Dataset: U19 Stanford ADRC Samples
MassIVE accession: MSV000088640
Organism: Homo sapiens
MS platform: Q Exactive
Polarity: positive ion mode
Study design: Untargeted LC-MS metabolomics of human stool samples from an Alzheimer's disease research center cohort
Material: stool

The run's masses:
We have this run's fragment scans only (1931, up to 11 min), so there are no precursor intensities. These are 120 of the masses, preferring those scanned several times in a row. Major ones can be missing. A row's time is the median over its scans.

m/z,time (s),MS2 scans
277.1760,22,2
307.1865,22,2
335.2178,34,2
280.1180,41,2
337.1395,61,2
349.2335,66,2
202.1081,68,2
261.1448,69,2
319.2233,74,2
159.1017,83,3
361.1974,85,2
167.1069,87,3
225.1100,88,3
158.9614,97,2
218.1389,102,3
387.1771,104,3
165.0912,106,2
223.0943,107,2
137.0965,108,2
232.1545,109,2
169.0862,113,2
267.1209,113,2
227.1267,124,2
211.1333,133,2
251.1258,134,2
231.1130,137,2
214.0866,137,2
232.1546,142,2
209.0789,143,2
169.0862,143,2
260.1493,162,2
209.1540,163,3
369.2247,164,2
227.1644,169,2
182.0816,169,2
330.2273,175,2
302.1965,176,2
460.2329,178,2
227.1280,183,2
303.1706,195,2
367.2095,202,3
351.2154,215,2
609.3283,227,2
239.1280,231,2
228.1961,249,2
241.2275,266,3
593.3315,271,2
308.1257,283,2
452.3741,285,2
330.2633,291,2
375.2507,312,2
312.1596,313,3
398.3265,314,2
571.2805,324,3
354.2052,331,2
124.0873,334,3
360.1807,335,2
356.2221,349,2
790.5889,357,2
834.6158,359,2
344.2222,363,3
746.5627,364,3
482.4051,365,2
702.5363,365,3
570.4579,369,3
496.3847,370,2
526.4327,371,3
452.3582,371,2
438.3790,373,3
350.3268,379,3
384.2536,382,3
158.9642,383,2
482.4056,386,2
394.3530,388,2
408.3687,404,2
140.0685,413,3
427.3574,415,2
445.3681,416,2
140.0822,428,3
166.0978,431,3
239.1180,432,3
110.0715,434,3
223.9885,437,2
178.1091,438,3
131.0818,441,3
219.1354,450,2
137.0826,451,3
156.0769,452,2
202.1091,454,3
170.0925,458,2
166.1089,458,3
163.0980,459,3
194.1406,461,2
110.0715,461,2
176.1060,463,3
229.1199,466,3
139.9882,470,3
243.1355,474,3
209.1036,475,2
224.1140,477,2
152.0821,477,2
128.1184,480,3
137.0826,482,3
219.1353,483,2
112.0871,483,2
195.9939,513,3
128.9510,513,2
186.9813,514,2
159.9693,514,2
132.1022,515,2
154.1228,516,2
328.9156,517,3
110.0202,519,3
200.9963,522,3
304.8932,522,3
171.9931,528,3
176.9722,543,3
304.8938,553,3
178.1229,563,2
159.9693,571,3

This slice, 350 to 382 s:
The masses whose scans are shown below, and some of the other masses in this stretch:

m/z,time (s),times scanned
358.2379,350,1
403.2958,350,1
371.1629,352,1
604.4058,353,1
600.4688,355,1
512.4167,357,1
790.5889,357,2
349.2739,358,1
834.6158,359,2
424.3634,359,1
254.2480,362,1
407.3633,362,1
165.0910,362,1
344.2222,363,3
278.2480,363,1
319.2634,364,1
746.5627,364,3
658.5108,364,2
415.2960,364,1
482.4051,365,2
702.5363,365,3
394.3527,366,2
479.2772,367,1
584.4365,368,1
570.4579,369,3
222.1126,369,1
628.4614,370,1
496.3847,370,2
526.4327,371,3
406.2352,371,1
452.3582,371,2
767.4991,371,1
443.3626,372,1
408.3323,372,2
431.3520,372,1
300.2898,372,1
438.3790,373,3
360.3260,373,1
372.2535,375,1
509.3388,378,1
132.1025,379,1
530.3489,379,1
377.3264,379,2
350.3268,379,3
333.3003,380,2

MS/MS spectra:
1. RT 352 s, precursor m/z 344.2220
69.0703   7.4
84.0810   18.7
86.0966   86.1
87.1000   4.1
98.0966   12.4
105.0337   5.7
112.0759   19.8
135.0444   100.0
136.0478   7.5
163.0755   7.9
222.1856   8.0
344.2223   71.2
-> Putatively Piperolein B (C21H29NO3, [M+H]+): O=C(CCCCCCC=Cc1ccc2c(c1)OCO2)N1CCCCC1. Class: Organoheterocyclic compounds > Benzodioxoles.
Peaks: m/z 69.0703 C5H9+; m/z 84.0810 C5H10N+ tetrahydropyridinium (piperidine type); m/z 86.0966 C5H12N+; m/z 98.0966 C6H12N+; m/z 112.0759 C6H10NO+; m/z 135.0444 C8H7O2+; m/z 163.0755 C10H11O2+; m/z 222.1856 C14H24NO+; m/z 344.2223 C21H30NO3+ precursor

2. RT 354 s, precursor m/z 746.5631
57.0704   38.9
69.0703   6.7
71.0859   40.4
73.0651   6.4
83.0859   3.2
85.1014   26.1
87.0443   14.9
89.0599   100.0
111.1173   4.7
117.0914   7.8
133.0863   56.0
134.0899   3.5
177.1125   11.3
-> Likely formula C37H76O13 ([M+NH4]+, ion C37H80NO13+). Confidence 0.98. Class: Organooxygen compounds.
Peaks: m/z 57.0704 C4H9+; m/z 69.0703 C5H9+; m/z 71.0859 C5H11+; m/z 73.0651 C4H9O+; m/z 85.1014 C6H13+; m/z 87.0443 C4H7O2+; m/z 89.0599 C4H9O2+; m/z 111.1173 C8H15+; m/z 117.0914 C6H13O2+; m/z 133.0863 C6H13O3+; m/z 177.1125 C8H17O4+

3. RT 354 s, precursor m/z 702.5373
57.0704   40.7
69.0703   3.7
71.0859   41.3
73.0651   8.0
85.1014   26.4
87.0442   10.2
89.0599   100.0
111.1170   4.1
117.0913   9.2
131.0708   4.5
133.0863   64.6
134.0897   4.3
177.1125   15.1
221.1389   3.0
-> Likely formula C35H72O12 ([M+NH4]+, ion C35H76NO12+). Confidence 0.96. Class: Organooxygen compounds.
Peaks: m/z 57.0704 C4H9+; m/z 71.0859 C5H11+; m/z 73.0651 C4H9O+; m/z 85.1014 C6H13+; m/z 87.0442 C4H7O2+; m/z 89.0599 C4H9O2+; m/z 111.1170 C8H15+; m/z 117.0913 C6H13O2+; m/z 131.0708 C6H11O3+; m/z 133.0863 C6H13O3+; m/z 177.1125 C8H17O4+

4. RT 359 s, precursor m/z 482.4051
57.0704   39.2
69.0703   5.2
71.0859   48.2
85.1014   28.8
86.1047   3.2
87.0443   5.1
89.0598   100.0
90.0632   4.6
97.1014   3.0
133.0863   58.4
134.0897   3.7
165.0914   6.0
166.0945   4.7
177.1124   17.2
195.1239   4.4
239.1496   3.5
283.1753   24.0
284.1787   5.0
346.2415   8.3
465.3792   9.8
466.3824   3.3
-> Likely formula C25H52O7 ([M+NH4]+, ion C25H56NO7+). Confidence 0.99. Class: Organooxygen compounds.
Peaks: m/z 57.0704 C4H9+; m/z 69.0703 C5H9+; m/z 71.0859 C5H11+; m/z 85.1014 C6H13+; m/z 87.0443 C4H7O2+; m/z 165.0914 C10H13O2+; m/z 195.1239 C8H19O5+; m/z 283.1753 C12H27O7+; m/z 465.3792 C25H53O7+ loss of NH3

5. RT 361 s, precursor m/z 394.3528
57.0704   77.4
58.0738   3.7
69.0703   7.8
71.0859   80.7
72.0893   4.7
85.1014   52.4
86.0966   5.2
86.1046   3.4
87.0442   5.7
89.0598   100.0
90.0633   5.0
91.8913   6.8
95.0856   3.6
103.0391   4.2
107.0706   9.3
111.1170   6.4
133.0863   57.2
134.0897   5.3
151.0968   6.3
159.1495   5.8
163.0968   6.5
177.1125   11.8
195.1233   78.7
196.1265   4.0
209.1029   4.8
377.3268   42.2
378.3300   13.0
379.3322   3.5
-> Likely formula C21H44O5 ([M+NH4]+, ion C21H48NO5+). Confidence 0.98. Class: Organooxygen compounds.
Peaks: m/z 57.0704 C4H9+; m/z 69.0703 C5H9+; m/z 71.0859 C5H11+; m/z 85.1014 C6H13+; m/z 87.0442 C4H7O2+; m/z 103.0391 C4H7O3+; m/z 107.0706 C4H11O3+; m/z 111.1170 C8H15+; m/z 151.0968 C6H15O4+; m/z 163.0968 C7H15O4+; m/z 195.1233 C8H19O5+; m/z 377.3268 C21H45O5+ loss of NH3

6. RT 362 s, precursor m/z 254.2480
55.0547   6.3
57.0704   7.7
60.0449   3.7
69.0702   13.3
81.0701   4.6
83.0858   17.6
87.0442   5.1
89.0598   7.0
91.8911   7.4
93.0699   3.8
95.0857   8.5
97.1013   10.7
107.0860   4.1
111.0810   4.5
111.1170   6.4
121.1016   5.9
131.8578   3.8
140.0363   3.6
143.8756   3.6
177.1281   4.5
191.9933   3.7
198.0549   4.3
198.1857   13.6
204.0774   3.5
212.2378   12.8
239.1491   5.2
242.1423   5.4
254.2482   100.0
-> Likely formula C16H31NO ([M+H]+, ion C16H32NO+). Confidence 0.76.
Peaks: m/z 55.0547 C4H7+; m/z 57.0704 C4H9+; m/z 60.0449 C2H6NO+; m/z 69.0702 C5H9+; m/z 81.0701 C6H9+; m/z 83.0858 C6H11+; m/z 93.0699 C7H9+; m/z 95.0857 C7H11+; m/z 97.1013 C7H13+; m/z 107.0860 C8H11+; m/z 111.0810 C7H11O+; m/z 111.1170 C8H15+; m/z 121.1016 C9H13+; m/z 198.1857 C12H24NO+ loss of C4H8; m/z 212.2378 C14H30N+ loss of C2H2O; m/z 254.2482 C16H32NO+ precursor

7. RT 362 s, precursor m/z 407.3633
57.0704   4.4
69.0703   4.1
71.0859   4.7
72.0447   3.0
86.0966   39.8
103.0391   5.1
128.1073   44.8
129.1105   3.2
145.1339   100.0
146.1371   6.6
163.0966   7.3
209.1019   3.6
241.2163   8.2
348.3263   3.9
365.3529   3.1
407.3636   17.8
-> Likely formula C25H46N2O2 ([M+H]+, ion C25H47N2O2+). Confidence 0.93. Class: Carboximidic acids and derivatives.
Peaks: m/z 57.0704 C4H9+; m/z 69.0703 C5H9+; m/z 71.0859 C5H11+; m/z 86.0966 C5H12N+; m/z 128.1073 C7H14NO+; m/z 145.1339 C7H17N2O+; m/z 241.2163 C15H29O2+; m/z 407.3636 C25H47N2O2+ precursor

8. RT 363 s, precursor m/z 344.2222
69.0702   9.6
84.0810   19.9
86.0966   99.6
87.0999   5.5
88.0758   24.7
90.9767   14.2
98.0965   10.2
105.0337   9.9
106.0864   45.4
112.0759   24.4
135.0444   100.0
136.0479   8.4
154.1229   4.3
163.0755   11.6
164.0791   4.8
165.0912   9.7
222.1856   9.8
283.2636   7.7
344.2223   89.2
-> C21H29NO3, [M+H]+: Piperolein B or an isomer (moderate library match). C1CCCCN1C(=O)CCCCCCC=Cc1ccc2c(c1)OCO2. Class: Benzodioxoles.
Peaks: m/z 69.0702 C5H9+; m/z 84.0810 C5H10N+; m/z 86.0966 C5H12N+; m/z 98.0965 C6H12N+; m/z 112.0759 C6H10NO+; m/z 135.0444 C8H7O2+; m/z 154.1229 C9H16NO+; m/z 163.0755 C10H11O2+; m/z 222.1856 C14H24NO+; m/z 344.2223 C21H30NO3+ precursor

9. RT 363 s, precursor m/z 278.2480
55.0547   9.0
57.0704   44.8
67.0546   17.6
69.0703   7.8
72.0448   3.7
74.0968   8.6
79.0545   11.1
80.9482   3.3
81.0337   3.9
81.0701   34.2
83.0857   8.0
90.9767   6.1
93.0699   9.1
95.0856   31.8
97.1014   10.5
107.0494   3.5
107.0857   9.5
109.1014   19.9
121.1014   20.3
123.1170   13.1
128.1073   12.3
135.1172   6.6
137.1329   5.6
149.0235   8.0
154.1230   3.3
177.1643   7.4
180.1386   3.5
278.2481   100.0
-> C18H32NO+ fits the precursor's mass; [M+H]+ of C18H31NO. Structure not assigned.
Peaks: m/z 55.0547 C4H7+; m/z 57.0704 C4H9+; m/z 67.0546 C5H7+; m/z 69.0703 C5H9+; m/z 72.0448 C3H6NO+; m/z 74.0968 C4H12N+; m/z 79.0545 C6H7+; m/z 81.0337 C5H5O+; m/z 81.0701 C6H9+; m/z 83.0857 C6H11+; m/z 93.0699 C7H9+; m/z 95.0856 C7H11+; m/z 97.1014 C7H13+; m/z 107.0494 C7H7O+; m/z 107.0857 C8H11+; m/z 109.1014 C8H13+; m/z 121.1014 C9H13+; m/z 123.1170 C9H15+; m/z 128.1073 C7H14NO+; m/z 135.1172 C10H15+; m/z 137.1329 C10H17+; m/z 154.1230 C9H16NO+; m/z 177.1643 C13H21+; m/z 180.1386 C11H18NO+ loss of C7H14; m/z 278.2481 C18H32NO+ precursor

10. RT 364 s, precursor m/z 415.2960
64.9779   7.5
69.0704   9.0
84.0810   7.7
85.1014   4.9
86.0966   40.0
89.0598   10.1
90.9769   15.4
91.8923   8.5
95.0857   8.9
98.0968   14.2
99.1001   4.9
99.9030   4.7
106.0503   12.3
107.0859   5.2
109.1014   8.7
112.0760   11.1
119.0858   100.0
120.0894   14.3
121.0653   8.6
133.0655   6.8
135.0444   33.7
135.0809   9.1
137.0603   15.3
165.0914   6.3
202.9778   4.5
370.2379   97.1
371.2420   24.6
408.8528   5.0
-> Tentative composition C25H39N2O3+. Confidence 0.55.
Peaks: m/z 69.0704 C5H9+; m/z 84.0810 C5H10N+; m/z 85.1014 C6H13+; m/z 86.0966 C5H12N+; m/z 95.0857 C7H11+; m/z 98.0968 C6H12N+; m/z 106.0503 C3H8NO3+; m/z 107.0859 C8H11+; m/z 109.1014 C8H13+; m/z 112.0760 C6H10NO+; m/z 119.0858 C9H11+; m/z 121.0653 C8H9O+; m/z 133.0655 C9H9O+; m/z 135.0444 C8H7O2+; m/z 135.0809 C9H11O+; m/z 137.0603 C8H9O2+; m/z 165.0914 C10H13O2+; m/z 370.2379 C23H32NO3+ loss of C2H7N

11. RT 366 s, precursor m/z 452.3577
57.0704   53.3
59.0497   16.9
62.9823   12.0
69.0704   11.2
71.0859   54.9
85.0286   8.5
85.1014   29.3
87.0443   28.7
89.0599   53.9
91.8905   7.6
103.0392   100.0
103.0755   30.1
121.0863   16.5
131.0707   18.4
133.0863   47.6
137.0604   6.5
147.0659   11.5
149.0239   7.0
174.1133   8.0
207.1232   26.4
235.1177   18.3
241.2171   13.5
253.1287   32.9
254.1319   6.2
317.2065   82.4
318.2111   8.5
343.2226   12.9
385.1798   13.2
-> Likely formula C23H46O7 ([M+NH4]+, ion C23H50NO7+). Confidence 0.95. Class: Carboxylic acids and derivatives.
Peaks: m/z 57.0704 C4H9+; m/z 59.0497 C3H7O+; m/z 69.0704 C5H9+; m/z 71.0859 C5H11+; m/z 85.0286 C4H5O2+; m/z 85.1014 C6H13+; m/z 87.0443 C4H7O2+; m/z 89.0599 C4H9O2+; m/z 103.0392 C4H7O3+; m/z 103.0755 C5H11O2+; m/z 121.0863 C5H13O3+; m/z 131.0707 C6H11O3+; m/z 133.0863 C6H13O3+; m/z 137.0604 C8H9O2+; m/z 147.0659 C6H11O4+; m/z 174.1133 C8H16NO3+; m/z 207.1232 C9H19O5+; m/z 235.1177 C10H19O6+; m/z 241.2171 C15H29O2+; m/z 253.1287 C10H21O7+

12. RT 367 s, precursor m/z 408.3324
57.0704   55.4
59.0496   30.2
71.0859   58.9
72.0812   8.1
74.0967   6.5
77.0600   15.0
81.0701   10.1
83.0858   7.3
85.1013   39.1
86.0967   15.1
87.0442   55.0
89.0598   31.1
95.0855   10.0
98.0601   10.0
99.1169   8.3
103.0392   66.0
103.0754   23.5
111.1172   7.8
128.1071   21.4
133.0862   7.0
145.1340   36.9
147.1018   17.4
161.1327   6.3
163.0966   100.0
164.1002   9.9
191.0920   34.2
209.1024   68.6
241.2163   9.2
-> The ion is C21H46NO6+. Confidence 0.99. Class: Carboxylic acids and derivatives.
Peaks: m/z 57.0704 C4H9+; m/z 59.0496 C3H7O+; m/z 71.0859 C5H11+; m/z 77.0600 C3H9O2+; m/z 81.0701 C6H9+; m/z 83.0858 C6H11+; m/z 85.1013 C6H13+; m/z 87.0442 C4H7O2+; m/z 95.0855 C7H11+; m/z 99.1169 C7H15+; m/z 103.0392 C4H7O3+; m/z 103.0754 C5H11O2+; m/z 111.1172 C8H15+; m/z 147.1018 C7H15O3+; m/z 161.1327 C12H17+; m/z 163.0966 C7H15O4+; m/z 191.0920 C8H15O5+; m/z 209.1024 C8H17O6+

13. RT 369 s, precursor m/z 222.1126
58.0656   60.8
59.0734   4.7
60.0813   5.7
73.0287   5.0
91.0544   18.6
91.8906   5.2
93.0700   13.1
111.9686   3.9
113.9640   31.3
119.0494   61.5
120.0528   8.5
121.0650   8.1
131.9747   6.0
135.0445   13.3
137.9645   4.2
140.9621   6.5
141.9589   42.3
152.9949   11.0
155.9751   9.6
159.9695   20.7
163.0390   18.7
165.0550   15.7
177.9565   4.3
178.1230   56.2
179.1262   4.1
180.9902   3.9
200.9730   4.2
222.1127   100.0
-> The ion is C12H16NO3+. Confidence 1.00.
Peaks: m/z 58.0656 C3H8N+; m/z 60.0813 C3H10N+; m/z 73.0287 C3H5O2+; m/z 91.0544 C7H7+; m/z 93.0700 C7H9+; m/z 119.0494 C8H7O+; m/z 121.0650 C8H9O+; m/z 135.0445 C8H7O2+ loss of C4H9NO; m/z 163.0390 C9H7O3+ loss of C3H9N; m/z 165.0550 C9H9O3+ loss of C3H7N; m/z 178.1230 C11H16NO+ loss of CO2; m/z 222.1127 C12H16NO3+ precursor

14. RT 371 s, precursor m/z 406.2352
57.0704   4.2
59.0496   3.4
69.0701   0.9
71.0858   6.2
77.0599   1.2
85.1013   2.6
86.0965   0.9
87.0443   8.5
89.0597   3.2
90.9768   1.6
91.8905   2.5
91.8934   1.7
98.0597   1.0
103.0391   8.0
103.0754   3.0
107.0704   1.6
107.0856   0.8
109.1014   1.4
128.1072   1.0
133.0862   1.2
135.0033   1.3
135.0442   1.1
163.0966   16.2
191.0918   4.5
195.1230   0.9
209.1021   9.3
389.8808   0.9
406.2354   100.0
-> [M+Na]+ of C24H33NO3; a weak lead is guineensine, CC(C)CNC(=O)C=CC=CCCCCCCC=Cc1ccc2c(c1)OCO2 or something close to it. Confidence 0.64. Class: Benzodioxoles. This ion alone may not settle the call.
Peaks: m/z 57.0704 C4H9+; m/z 59.0496 C3H7O+; m/z 69.0701 C5H9+; m/z 71.0858 C5H11+; m/z 77.0599 C3H9O2+; m/z 85.1013 C6H13+; m/z 86.0965 C5H12N+; m/z 87.0443 C4H7O2+; m/z 98.0597 C5H8NO+; m/z 103.0391 C4H7O3+; m/z 103.0754 C5H11O2+; m/z 107.0704 C4H11O3+; m/z 107.0856 C8H11+; m/z 109.1014 C8H13+; m/z 128.1072 C7H14NO+; m/z 135.0442 C8H7O2+; m/z 406.2354 C24H33NNaO3+ precursor

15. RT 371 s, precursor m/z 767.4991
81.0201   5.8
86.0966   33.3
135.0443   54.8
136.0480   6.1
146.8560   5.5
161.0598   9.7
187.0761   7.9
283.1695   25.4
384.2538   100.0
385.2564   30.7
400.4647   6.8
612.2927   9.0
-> Comes out with scan 14, and the two masses fit one molecule, C24H33NO3, as [M+Na]+ there and [2M+H]+ here. The ion is then C48H67N2O6+.
Peaks: m/z 86.0966 C5H12N+; m/z 135.0443 C8H7O2+; m/z 161.0598 C10H9O2+; m/z 187.0761 C12H11O2+; m/z 283.1695 C19H23O2+; m/z 384.2538 C24H34NO3+

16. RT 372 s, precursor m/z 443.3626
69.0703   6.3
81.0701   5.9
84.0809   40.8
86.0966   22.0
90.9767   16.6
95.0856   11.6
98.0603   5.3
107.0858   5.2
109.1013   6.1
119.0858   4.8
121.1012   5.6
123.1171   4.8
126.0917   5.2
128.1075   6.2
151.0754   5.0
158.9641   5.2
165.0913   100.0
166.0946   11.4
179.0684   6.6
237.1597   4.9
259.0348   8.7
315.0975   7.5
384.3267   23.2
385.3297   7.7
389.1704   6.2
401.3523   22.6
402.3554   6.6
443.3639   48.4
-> Tentative composition C28H47N2O2+. Confidence 0.81.
Peaks: m/z 69.0703 C5H9+; m/z 81.0701 C6H9+; m/z 84.0809 C5H10N+; m/z 86.0966 C5H12N+; m/z 95.0856 C7H11+; m/z 98.0603 C5H8NO+; m/z 107.0858 C8H11+; m/z 109.1013 C8H13+; m/z 119.0858 C9H11+; m/z 121.1012 C9H13+; m/z 123.1171 C9H15+; m/z 126.0917 C7H12NO+; m/z 128.1075 C7H14NO+; m/z 151.0754 C9H11O2+; m/z 165.0913 C10H13O2+; m/z 237.1597 C13H21N2O2+; m/z 384.3267 C26H42NO+ loss of C2H5NO; m/z 401.3523 C26H45N2O+ loss of C2H2O; m/z 443.3639 C28H47N2O2+ precursor

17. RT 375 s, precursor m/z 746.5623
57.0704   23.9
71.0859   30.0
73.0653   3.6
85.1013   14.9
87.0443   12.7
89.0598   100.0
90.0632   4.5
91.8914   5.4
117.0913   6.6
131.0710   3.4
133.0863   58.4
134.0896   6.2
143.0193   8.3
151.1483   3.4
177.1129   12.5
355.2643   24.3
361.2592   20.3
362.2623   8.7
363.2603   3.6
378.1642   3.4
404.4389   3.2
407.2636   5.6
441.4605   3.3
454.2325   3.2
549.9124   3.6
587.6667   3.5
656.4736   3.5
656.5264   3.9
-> Likely formula C37H76O13 ([M+NH4]+, ion C37H80NO13+). Confidence 0.93. Class: Organooxygen compounds.
Peaks: m/z 57.0704 C4H9+; m/z 71.0859 C5H11+; m/z 85.1013 C6H13+; m/z 87.0443 C4H7O2+; m/z 89.0598 C4H9O2+; m/z 117.0913 C6H13O2+; m/z 133.0863 C6H13O3+; m/z 177.1129 C8H17O4+; m/z 355.2643 C24H35O2+; m/z 361.2592 C19H37O6+; m/z 407.2636 C20H39O8+

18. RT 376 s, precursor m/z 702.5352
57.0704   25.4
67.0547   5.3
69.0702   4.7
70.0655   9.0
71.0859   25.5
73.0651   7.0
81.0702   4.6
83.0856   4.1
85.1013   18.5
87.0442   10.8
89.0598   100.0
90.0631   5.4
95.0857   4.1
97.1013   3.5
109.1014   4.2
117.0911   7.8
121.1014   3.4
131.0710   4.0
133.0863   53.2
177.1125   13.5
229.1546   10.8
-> Likely formula C35H72O12 ([M+NH4]+, ion C35H76NO12+). Confidence 0.93. Class: Organooxygen compounds.
Peaks: m/z 57.0704 C4H9+; m/z 67.0547 C5H7+; m/z 69.0702 C5H9+; m/z 71.0859 C5H11+; m/z 73.0651 C4H9O+; m/z 81.0702 C6H9+; m/z 83.0856 C6H11+; m/z 85.1013 C6H13+; m/z 87.0442 C4H7O2+; m/z 89.0598 C4H9O2+; m/z 95.0857 C7H11+; m/z 109.1014 C8H13+; m/z 117.0911 C6H13O2+; m/z 133.0863 C6H13O3+; m/z 177.1125 C8H17O4+

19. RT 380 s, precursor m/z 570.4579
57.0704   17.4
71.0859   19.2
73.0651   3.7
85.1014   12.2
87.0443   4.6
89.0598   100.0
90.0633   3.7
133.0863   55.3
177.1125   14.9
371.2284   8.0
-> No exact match. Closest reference: Polidocanol, CCCCCCCCCCCCOCCOCCOCCOCCOCCOCCOCCOCCOCCO ([M+NH4]+ 600.4681), shifted by -30.0106 (-CH2O). Likely C29H60O9, observed as [M+NH4]+. The scaffold is a hypothesis.
Peaks: m/z 57.0704 C4H9+; m/z 71.0859 C5H11+; m/z 73.0651 C4H9O+; m/z 85.1014 C6H13+; m/z 87.0443 C4H7O2+; m/z 89.0598 C4H9O2+; m/z 133.0863 C6H13O3+; m/z 177.1125 C8H17O4+

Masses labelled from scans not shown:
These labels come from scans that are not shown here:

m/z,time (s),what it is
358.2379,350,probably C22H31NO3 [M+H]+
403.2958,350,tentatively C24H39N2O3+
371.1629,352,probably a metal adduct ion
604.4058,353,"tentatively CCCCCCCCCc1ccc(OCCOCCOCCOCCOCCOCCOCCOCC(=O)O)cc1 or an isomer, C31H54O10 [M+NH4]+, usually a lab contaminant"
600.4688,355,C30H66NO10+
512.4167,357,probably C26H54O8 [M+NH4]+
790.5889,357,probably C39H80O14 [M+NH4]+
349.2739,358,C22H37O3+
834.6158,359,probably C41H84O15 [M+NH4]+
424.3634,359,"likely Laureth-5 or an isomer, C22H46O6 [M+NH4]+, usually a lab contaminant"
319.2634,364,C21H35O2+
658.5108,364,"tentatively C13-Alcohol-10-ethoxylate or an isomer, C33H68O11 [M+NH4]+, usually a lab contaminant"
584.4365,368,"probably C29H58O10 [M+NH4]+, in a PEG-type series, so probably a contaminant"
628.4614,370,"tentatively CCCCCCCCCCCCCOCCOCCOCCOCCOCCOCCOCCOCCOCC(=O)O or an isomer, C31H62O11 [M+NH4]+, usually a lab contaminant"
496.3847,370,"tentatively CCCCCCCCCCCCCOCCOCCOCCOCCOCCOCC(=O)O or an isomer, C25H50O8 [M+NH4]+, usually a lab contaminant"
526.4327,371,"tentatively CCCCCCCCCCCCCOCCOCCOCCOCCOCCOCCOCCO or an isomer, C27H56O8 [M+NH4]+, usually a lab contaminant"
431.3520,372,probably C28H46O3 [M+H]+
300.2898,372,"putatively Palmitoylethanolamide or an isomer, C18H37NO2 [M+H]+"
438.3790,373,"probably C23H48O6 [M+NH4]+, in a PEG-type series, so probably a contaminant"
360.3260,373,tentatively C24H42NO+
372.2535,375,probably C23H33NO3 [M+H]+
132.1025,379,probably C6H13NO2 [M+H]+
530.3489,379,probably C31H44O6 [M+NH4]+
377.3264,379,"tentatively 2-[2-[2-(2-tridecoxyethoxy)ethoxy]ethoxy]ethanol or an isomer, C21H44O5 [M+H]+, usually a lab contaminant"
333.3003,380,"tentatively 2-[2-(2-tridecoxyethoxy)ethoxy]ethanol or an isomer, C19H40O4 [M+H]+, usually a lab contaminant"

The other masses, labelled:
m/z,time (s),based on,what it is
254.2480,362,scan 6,probably C16H31NO [M+H]+
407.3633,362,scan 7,probably C25H46N2O2 [M+H]+
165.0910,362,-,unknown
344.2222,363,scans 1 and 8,"putatively Piperolein B, C21H29NO3 [M+H]+"
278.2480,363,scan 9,probably C18H31NO [M+H]+
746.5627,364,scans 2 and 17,probably C37H76O13 [M+NH4]+
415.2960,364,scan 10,tentatively C25H39N2O3+
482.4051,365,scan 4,"probably C25H52O7 [M+NH4]+, in a PEG-type series, so probably a contaminant"
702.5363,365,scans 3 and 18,probably C35H72O12 [M+NH4]+
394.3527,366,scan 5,"probably C21H44O5 [M+NH4]+, in a PEG-type series, so probably a contaminant"
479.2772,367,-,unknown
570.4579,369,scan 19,"probably C29H60O9 [M+NH4]+, in a PEG-type series, so probably a contaminant"
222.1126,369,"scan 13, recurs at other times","C12H16NO3+ (perhaps background, or a peak's tail)"
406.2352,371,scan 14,"tentatively guineensine or an isomer, C24H33NO3 [M+Na]+"
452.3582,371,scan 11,"probably C23H46O7 [M+NH4]+, in a PEG-type series, so probably a contaminant"
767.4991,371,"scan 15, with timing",probably [2M+H]+ of the molecule that gives 406.2352 (tentatively guineensine or an isomer)
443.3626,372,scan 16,tentatively C28H47N2O2+
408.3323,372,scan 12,"C21H46NO6+, in a PEG-type series, so probably a contaminant"
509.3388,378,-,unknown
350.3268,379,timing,"probably [M+NH4]+ of the molecule that gives 333.3003 (tentatively 2-[2-(2-tridecoxyethoxy)ethoxy]ethanol or an isomer), usually a lab contaminant"

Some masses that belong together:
- At 371 s, 2 masses probably come from one molecule, tentatively guineensine or an isomer (C24H33NO3): 406.2352 [M+Na]+ and 767.4991 [2M+H]+.
- At 380 s, 2 masses probably come from one molecule, tentatively 2-[2-(2-tridecoxyethoxy)ethoxy]ethanol or an isomer (C19H40O4), usually a lab contaminant: 333.3003 [M+H]+ and 350.3268 [M+NH4]+.